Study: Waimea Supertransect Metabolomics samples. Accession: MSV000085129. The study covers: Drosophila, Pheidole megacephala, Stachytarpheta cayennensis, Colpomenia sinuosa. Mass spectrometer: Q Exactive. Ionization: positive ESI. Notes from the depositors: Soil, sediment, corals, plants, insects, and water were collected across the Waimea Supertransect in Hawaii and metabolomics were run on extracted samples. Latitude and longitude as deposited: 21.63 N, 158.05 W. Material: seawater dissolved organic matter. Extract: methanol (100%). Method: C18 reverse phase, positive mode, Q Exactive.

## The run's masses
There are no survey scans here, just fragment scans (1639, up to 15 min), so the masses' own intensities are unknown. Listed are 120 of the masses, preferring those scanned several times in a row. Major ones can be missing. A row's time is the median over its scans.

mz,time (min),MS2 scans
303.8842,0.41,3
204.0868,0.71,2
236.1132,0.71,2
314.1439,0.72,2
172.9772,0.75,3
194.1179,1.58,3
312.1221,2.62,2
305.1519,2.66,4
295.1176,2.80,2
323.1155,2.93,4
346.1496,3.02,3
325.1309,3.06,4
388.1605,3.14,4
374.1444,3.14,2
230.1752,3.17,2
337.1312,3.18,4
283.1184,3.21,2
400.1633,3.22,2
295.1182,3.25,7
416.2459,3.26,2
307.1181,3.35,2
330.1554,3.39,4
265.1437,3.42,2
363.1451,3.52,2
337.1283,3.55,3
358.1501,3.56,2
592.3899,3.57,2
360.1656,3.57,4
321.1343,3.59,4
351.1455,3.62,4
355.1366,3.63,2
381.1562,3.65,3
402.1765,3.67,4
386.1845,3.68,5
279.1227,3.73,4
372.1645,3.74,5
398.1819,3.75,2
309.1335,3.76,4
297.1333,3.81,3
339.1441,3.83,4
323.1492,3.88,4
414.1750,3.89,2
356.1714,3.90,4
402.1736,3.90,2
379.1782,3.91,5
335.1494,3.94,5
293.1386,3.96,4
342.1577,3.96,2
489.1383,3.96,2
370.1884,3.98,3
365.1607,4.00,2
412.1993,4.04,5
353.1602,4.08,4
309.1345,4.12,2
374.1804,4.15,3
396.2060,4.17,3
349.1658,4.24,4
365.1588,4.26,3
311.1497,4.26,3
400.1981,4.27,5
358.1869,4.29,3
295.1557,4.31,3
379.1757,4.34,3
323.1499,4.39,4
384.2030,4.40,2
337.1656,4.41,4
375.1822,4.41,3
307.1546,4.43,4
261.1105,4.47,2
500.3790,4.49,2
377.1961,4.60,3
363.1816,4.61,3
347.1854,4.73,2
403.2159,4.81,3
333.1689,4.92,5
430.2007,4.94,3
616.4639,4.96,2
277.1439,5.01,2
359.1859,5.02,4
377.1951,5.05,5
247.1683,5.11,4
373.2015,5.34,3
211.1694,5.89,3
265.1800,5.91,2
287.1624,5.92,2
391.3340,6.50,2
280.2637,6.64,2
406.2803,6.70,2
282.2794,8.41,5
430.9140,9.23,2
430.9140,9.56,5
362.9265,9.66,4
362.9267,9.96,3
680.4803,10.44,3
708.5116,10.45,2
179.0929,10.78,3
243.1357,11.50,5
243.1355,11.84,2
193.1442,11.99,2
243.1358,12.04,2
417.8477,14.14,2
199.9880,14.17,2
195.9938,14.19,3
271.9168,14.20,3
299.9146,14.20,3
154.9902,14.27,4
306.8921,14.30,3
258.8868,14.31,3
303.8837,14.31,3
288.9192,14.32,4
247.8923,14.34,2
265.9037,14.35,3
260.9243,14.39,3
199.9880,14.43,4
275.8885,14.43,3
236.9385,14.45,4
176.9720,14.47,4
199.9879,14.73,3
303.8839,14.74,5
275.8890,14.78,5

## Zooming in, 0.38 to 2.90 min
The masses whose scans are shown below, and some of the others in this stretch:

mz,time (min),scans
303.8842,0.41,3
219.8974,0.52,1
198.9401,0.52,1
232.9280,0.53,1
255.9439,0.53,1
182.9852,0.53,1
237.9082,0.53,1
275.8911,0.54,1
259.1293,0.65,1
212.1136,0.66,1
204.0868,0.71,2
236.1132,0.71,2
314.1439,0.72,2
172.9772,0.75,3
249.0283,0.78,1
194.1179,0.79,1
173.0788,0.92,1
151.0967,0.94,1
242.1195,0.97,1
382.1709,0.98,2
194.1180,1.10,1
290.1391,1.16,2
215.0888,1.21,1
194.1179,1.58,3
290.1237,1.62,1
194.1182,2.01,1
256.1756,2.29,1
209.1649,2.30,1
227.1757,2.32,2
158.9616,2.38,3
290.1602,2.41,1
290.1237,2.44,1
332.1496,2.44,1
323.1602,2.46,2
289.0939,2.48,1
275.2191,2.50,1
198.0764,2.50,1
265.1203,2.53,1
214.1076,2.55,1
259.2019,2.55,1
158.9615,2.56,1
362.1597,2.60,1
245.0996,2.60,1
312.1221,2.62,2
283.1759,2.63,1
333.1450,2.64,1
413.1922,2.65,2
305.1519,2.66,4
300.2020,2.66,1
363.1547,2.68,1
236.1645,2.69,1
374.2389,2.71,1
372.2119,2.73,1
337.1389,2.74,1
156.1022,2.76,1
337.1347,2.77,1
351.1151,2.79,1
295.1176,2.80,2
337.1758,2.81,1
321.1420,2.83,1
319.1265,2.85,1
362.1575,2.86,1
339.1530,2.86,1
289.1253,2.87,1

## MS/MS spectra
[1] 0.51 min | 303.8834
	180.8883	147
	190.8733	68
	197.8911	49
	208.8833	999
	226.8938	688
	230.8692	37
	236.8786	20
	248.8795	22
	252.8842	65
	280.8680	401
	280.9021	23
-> Reads as inorganic or metal-containing ion.

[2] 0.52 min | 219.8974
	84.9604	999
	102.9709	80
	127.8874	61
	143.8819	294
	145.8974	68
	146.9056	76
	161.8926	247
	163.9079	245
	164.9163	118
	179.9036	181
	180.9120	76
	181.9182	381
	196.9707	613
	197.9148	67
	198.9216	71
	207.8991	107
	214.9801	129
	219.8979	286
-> Reads as inorganic or metal-containing ion.

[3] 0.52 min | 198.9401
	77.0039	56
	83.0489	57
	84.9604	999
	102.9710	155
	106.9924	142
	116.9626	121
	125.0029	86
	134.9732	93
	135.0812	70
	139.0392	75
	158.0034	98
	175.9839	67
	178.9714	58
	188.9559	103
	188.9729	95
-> Reads as inorganic or metal-containing ion.

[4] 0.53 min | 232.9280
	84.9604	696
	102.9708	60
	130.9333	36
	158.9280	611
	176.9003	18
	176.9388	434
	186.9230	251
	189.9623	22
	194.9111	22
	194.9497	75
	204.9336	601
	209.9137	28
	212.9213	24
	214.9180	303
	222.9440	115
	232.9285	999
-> Reads as inorganic or metal-containing ion.

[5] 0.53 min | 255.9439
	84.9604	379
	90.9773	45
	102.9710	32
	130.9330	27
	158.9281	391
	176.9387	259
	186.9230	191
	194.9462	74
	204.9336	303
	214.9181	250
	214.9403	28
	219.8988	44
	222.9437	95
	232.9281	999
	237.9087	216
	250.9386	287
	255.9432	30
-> Reads as inorganic or metal-containing ion.

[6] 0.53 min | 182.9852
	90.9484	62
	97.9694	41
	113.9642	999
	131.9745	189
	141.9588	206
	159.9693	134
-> Reads as inorganic or metal-containing ion.

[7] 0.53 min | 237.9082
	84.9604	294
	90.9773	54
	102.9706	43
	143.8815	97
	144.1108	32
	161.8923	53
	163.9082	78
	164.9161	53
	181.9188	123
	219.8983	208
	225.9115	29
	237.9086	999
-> Reads as inorganic or metal-containing ion.

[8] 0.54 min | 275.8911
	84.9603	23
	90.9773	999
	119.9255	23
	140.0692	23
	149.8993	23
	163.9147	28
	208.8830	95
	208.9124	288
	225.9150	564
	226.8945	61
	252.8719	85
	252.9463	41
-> Reads as inorganic or metal-containing ion.

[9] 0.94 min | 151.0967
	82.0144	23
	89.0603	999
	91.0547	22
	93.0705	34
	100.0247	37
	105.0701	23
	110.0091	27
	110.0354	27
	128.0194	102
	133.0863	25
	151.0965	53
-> [M+H]+ of C6H14O4, probably Triethylene glycol, OCCOCCOCCO. Likely class: Organooxygen compounds.
Candidates for C6H14O4 [M+H]+, with the chance of each: Triethylene glycol, OCCOCCOCCO: 0.71; other: 0.29
Fragment ions: 89.0603 = C4H9O2+ from *CCOCCO; 151.0965 = precursor

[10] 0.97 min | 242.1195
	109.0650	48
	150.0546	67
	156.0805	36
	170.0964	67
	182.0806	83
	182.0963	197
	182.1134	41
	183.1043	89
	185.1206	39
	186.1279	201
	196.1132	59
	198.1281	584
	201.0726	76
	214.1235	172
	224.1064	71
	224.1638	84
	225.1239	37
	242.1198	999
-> Likely formula C15H15NO2 ([M+H]+, ion C15H16NO2+).
Fragment ions: 109.0650 = C7H9O+; 156.0805 = C11H10N+; 170.0964 = C12H12N+; 182.0963 = C13H12N+; 183.1043 = C13H13N+•; 186.1279 = C13H16N+; 196.1132 = C14H14N+; 198.1281 = C14H16N+; 214.1235 = C14H16NO+; 242.1198 = precursor

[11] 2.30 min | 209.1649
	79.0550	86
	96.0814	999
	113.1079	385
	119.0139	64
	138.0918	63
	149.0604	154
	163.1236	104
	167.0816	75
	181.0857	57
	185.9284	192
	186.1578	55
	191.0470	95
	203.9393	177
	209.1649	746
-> Best ion formula, uncertain: C12H21N2O+.
Candidates for C12H22N2O2 [M+H-H2O]+, with the chance of each: 1,8-diazacyclotetradeca-7,14-diene-7,14-diol, OC1=NCCCCCC(O)=NCCCCC1: 0.19; other: 0.81
Fragment ions: 79.0550 = C6H7+; 96.0814 = C6H10N+; 113.1079 = C6H13N2+; 138.0918 = C8H12NO+; 163.1236 = C10H15N2+; 209.1649 = precursor

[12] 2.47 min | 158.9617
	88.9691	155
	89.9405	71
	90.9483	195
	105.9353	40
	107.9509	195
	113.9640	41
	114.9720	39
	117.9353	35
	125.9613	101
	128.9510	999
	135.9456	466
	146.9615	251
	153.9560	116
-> Reads as salt cluster ion.

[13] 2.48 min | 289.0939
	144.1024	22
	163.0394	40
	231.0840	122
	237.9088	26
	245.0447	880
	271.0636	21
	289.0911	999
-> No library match. Formula candidates: C11H18N2O5P+, score 0.10; C13H13N4O4+, score 0.08.

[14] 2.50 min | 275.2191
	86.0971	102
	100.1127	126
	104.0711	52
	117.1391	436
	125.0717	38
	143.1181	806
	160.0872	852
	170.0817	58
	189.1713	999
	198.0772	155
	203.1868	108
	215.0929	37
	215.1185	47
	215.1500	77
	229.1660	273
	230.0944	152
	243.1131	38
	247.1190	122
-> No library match. Formula: undetermined.

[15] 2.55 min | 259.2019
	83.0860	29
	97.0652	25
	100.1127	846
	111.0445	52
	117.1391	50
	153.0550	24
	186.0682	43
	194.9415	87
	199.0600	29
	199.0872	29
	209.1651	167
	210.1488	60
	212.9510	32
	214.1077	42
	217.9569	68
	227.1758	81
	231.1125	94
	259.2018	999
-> Tentatively 7-(6-aminohexylamino)-7-oxoheptanoic acid, NCCCCCCNC(=O)CCCCCC(=O)O or a related isomer (C13H26N2O3, [M+H]+).
Candidates for C13H26N2O3 [M+H]+, with the chance of each: 7-(6-aminohexylamino)-7-oxoheptanoic acid, NCCCCCCNC(=O)CCCCCC(=O)O: 0.35; methyl 6-(6-aminohexylamino)-6-oxohexanoate, COC(=O)CCCCC(=O)NCCCCCCN: 0.12; other: 0.53
Fragment ions: 100.1127 = C6H14N+; 111.0445 = C6H7O2+; 117.1391 = C6H17N2+; 209.1651 = C12H21N2O+; 210.1488 = C12H20NO2+; 227.1758 = C12H23N2O2+; 259.2018 = precursor

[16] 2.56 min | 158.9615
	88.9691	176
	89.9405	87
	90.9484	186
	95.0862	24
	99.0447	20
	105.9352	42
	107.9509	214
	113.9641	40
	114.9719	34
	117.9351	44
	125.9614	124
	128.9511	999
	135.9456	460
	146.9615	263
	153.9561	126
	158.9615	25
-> Reads as salt cluster ion.

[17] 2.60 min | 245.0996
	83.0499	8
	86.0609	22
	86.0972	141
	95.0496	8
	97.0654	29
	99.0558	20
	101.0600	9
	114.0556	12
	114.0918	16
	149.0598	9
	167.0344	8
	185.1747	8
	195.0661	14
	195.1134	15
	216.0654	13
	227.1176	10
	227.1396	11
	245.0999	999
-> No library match. Formula candidates: C7H13N6O4+, score 0.16. By mass alone: 114.0918 C6H12NO+, 114.0556 C5H8NO2+, 99.0558 C4H7N2O+, 95.0496 C6H7O+, 86.0972 C5H12N+, 83.0499 C5H7O+. Often a marker: 86.0972 (leucine or isoleucine immonium); isomers are possible.

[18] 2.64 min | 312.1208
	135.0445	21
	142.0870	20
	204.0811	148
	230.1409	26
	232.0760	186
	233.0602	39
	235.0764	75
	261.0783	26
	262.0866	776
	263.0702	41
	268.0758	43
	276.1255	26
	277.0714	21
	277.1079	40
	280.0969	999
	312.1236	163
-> Best ion formula, uncertain: C16H19NNaO4+. This ion alone may not settle the call.
Fragment ions: 204.0811 = C15H10N+; 235.0764 = C16H11O2+; 280.0969 = C15H15NNaO3+; 312.1236 = precursor

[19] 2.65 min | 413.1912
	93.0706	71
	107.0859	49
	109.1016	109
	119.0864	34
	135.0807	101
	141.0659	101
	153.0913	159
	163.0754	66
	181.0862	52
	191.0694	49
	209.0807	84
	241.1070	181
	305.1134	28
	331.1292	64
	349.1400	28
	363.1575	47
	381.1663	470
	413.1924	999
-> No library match. Formula candidates: C19H29N2O8+, score 0.20. Neutral losses: CH4O to 381.1663. By mass alone: 141.0659 C6H9N2O2+, 119.0864 C9H11+, 109.1016 C8H13+, 107.0859 C8H11+, 93.0706 C7H9+.

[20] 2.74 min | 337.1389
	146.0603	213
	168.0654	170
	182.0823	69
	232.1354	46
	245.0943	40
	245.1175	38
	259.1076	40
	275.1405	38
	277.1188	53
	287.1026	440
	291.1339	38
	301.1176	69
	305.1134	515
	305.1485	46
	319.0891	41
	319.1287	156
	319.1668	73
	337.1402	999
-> Likely formula C16H20N2O6 ([M+H]+, ion C16H21N2O6+).
Fragment ions: 146.0603 = C9H8NO+; 168.0654 = C8H10NO3+; 182.0823 = C9H12NO3+; 245.0943 = C13H13N2O3+; 245.1175 = C15H17O3+; 259.1076 = C14H15N2O3+; 275.1405 = C15H19N2O3+; 277.1188 = C14H17N2O4+; 287.1026 = C15H15N2O4+; 291.1339 = C15H19N2O4+; 305.1134 = C15H17N2O5+; 319.1287 = C16H19N2O5+; 337.1402 = precursor

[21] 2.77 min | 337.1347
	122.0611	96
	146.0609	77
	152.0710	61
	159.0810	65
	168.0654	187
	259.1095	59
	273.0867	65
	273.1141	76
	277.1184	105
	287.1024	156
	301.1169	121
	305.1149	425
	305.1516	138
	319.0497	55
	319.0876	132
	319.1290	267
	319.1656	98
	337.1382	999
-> Probably not a sample metabolite as such: calcium adduct ion, CaC11H27N3O4S+.

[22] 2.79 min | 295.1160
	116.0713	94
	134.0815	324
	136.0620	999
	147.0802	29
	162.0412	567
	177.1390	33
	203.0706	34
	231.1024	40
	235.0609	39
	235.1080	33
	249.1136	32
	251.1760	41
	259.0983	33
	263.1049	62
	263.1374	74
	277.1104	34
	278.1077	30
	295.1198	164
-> Likely formula C11H14N6O4 ([M+H]+, ion C11H15N6O4+). This scan alone may not settle the call.
Fragment ions: 116.0713 = C5H10NO2+; 134.0815 = C5H12NO3+; 136.0620 = C5H6N5+; 162.0412 = C6H4N5O+

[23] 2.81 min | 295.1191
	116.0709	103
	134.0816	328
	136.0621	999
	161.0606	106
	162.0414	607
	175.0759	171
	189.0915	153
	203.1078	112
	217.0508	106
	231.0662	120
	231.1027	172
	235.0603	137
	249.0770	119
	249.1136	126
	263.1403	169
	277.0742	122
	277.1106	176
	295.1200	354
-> Best ion formula, uncertain: C15H19O6+. This scan alone may not settle the call.

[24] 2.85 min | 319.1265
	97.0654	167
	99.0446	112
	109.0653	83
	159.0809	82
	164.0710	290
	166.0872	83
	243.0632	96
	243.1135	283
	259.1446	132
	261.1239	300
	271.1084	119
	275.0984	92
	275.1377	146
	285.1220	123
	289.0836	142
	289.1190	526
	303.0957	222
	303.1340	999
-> Best ion formula, uncertain: C14H20N2NaO5+.

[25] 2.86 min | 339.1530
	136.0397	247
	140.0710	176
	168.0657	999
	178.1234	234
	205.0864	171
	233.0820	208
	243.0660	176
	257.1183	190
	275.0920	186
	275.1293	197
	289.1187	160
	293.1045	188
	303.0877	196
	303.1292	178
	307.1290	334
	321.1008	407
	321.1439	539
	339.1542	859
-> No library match. Formula: undetermined. Neutral losses: H2O to 321.1439, CH4O to 307.1290.

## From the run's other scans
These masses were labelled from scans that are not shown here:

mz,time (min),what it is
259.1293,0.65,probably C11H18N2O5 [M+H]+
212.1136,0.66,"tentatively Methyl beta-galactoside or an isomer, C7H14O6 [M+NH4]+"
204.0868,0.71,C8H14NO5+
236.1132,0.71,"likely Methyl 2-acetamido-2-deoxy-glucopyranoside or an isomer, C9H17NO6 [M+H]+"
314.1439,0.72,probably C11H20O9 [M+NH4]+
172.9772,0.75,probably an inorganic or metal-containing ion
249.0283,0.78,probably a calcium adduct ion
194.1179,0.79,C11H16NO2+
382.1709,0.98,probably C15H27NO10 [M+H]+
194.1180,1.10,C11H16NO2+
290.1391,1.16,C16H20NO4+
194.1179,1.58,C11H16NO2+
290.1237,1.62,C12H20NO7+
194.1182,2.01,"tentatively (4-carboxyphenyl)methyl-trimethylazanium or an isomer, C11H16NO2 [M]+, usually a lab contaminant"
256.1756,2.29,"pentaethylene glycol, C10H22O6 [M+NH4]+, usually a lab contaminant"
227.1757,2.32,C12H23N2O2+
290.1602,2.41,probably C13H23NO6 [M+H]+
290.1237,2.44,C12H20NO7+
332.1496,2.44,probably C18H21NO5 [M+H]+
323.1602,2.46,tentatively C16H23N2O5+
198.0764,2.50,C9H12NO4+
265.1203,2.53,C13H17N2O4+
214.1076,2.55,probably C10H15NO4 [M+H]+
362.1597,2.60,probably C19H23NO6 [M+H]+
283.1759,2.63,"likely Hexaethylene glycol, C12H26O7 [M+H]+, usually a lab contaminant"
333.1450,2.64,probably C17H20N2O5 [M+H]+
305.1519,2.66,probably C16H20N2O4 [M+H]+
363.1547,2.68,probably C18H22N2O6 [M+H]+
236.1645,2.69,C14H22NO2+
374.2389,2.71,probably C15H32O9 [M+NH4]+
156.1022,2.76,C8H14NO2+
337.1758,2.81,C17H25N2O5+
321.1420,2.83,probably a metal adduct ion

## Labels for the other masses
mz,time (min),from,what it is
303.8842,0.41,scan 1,probably an inorganic or metal-containing ion
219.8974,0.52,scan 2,probably an inorganic or metal-containing ion
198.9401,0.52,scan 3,probably an inorganic or metal-containing ion
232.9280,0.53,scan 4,probably an inorganic or metal-containing ion
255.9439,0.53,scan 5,probably an inorganic or metal-containing ion
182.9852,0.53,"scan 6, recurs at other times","probably an inorganic or metal-containing ion (perhaps background, or a peak's tail)"
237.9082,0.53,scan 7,probably an inorganic or metal-containing ion
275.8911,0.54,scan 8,probably an inorganic or metal-containing ion
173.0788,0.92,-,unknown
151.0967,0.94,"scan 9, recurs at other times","likely Triethylene glycol, C6H14O4 [M+H]+, usually a lab contaminant (perhaps background, or a peak's tail)"
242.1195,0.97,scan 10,probably C15H15NO2 [M+H]+
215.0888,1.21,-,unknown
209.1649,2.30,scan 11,tentatively C12H21N2O+
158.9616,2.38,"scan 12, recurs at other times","probably a salt cluster ion (perhaps background, or a peak's tail)"
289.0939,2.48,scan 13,unknown
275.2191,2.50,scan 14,unknown
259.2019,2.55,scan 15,"tentatively 7-(6-aminohexylamino)-7-oxoheptanoic acid or an isomer, C13H26N2O3 [M+H]+, usually a lab contaminant"
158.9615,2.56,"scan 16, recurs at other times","probably a salt cluster ion (perhaps background, or a peak's tail)"
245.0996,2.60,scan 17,unknown
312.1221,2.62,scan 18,tentatively C16H19NNaO4+
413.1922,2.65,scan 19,unknown
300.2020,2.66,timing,"probably [M+NH4]+ of the molecule that gives 283.1759 (likely Hexaethylene glycol), usually a lab contaminant"
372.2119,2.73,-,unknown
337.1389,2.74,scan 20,probably C16H20N2O6 [M+H]+
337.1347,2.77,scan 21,probably a calcium adduct ion
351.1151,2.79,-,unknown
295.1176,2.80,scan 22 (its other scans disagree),probably C11H14N6O4 [M+H]+
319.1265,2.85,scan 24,tentatively C14H20N2NaO5+
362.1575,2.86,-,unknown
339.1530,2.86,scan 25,unknown
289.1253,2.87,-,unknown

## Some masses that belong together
- At 2.63 min, 2 masses probably come from one molecule, likely Hexaethylene glycol (C12H26O7), usually a lab contaminant: 283.1759 [M+H]+ and 300.2020 [M+NH4]+.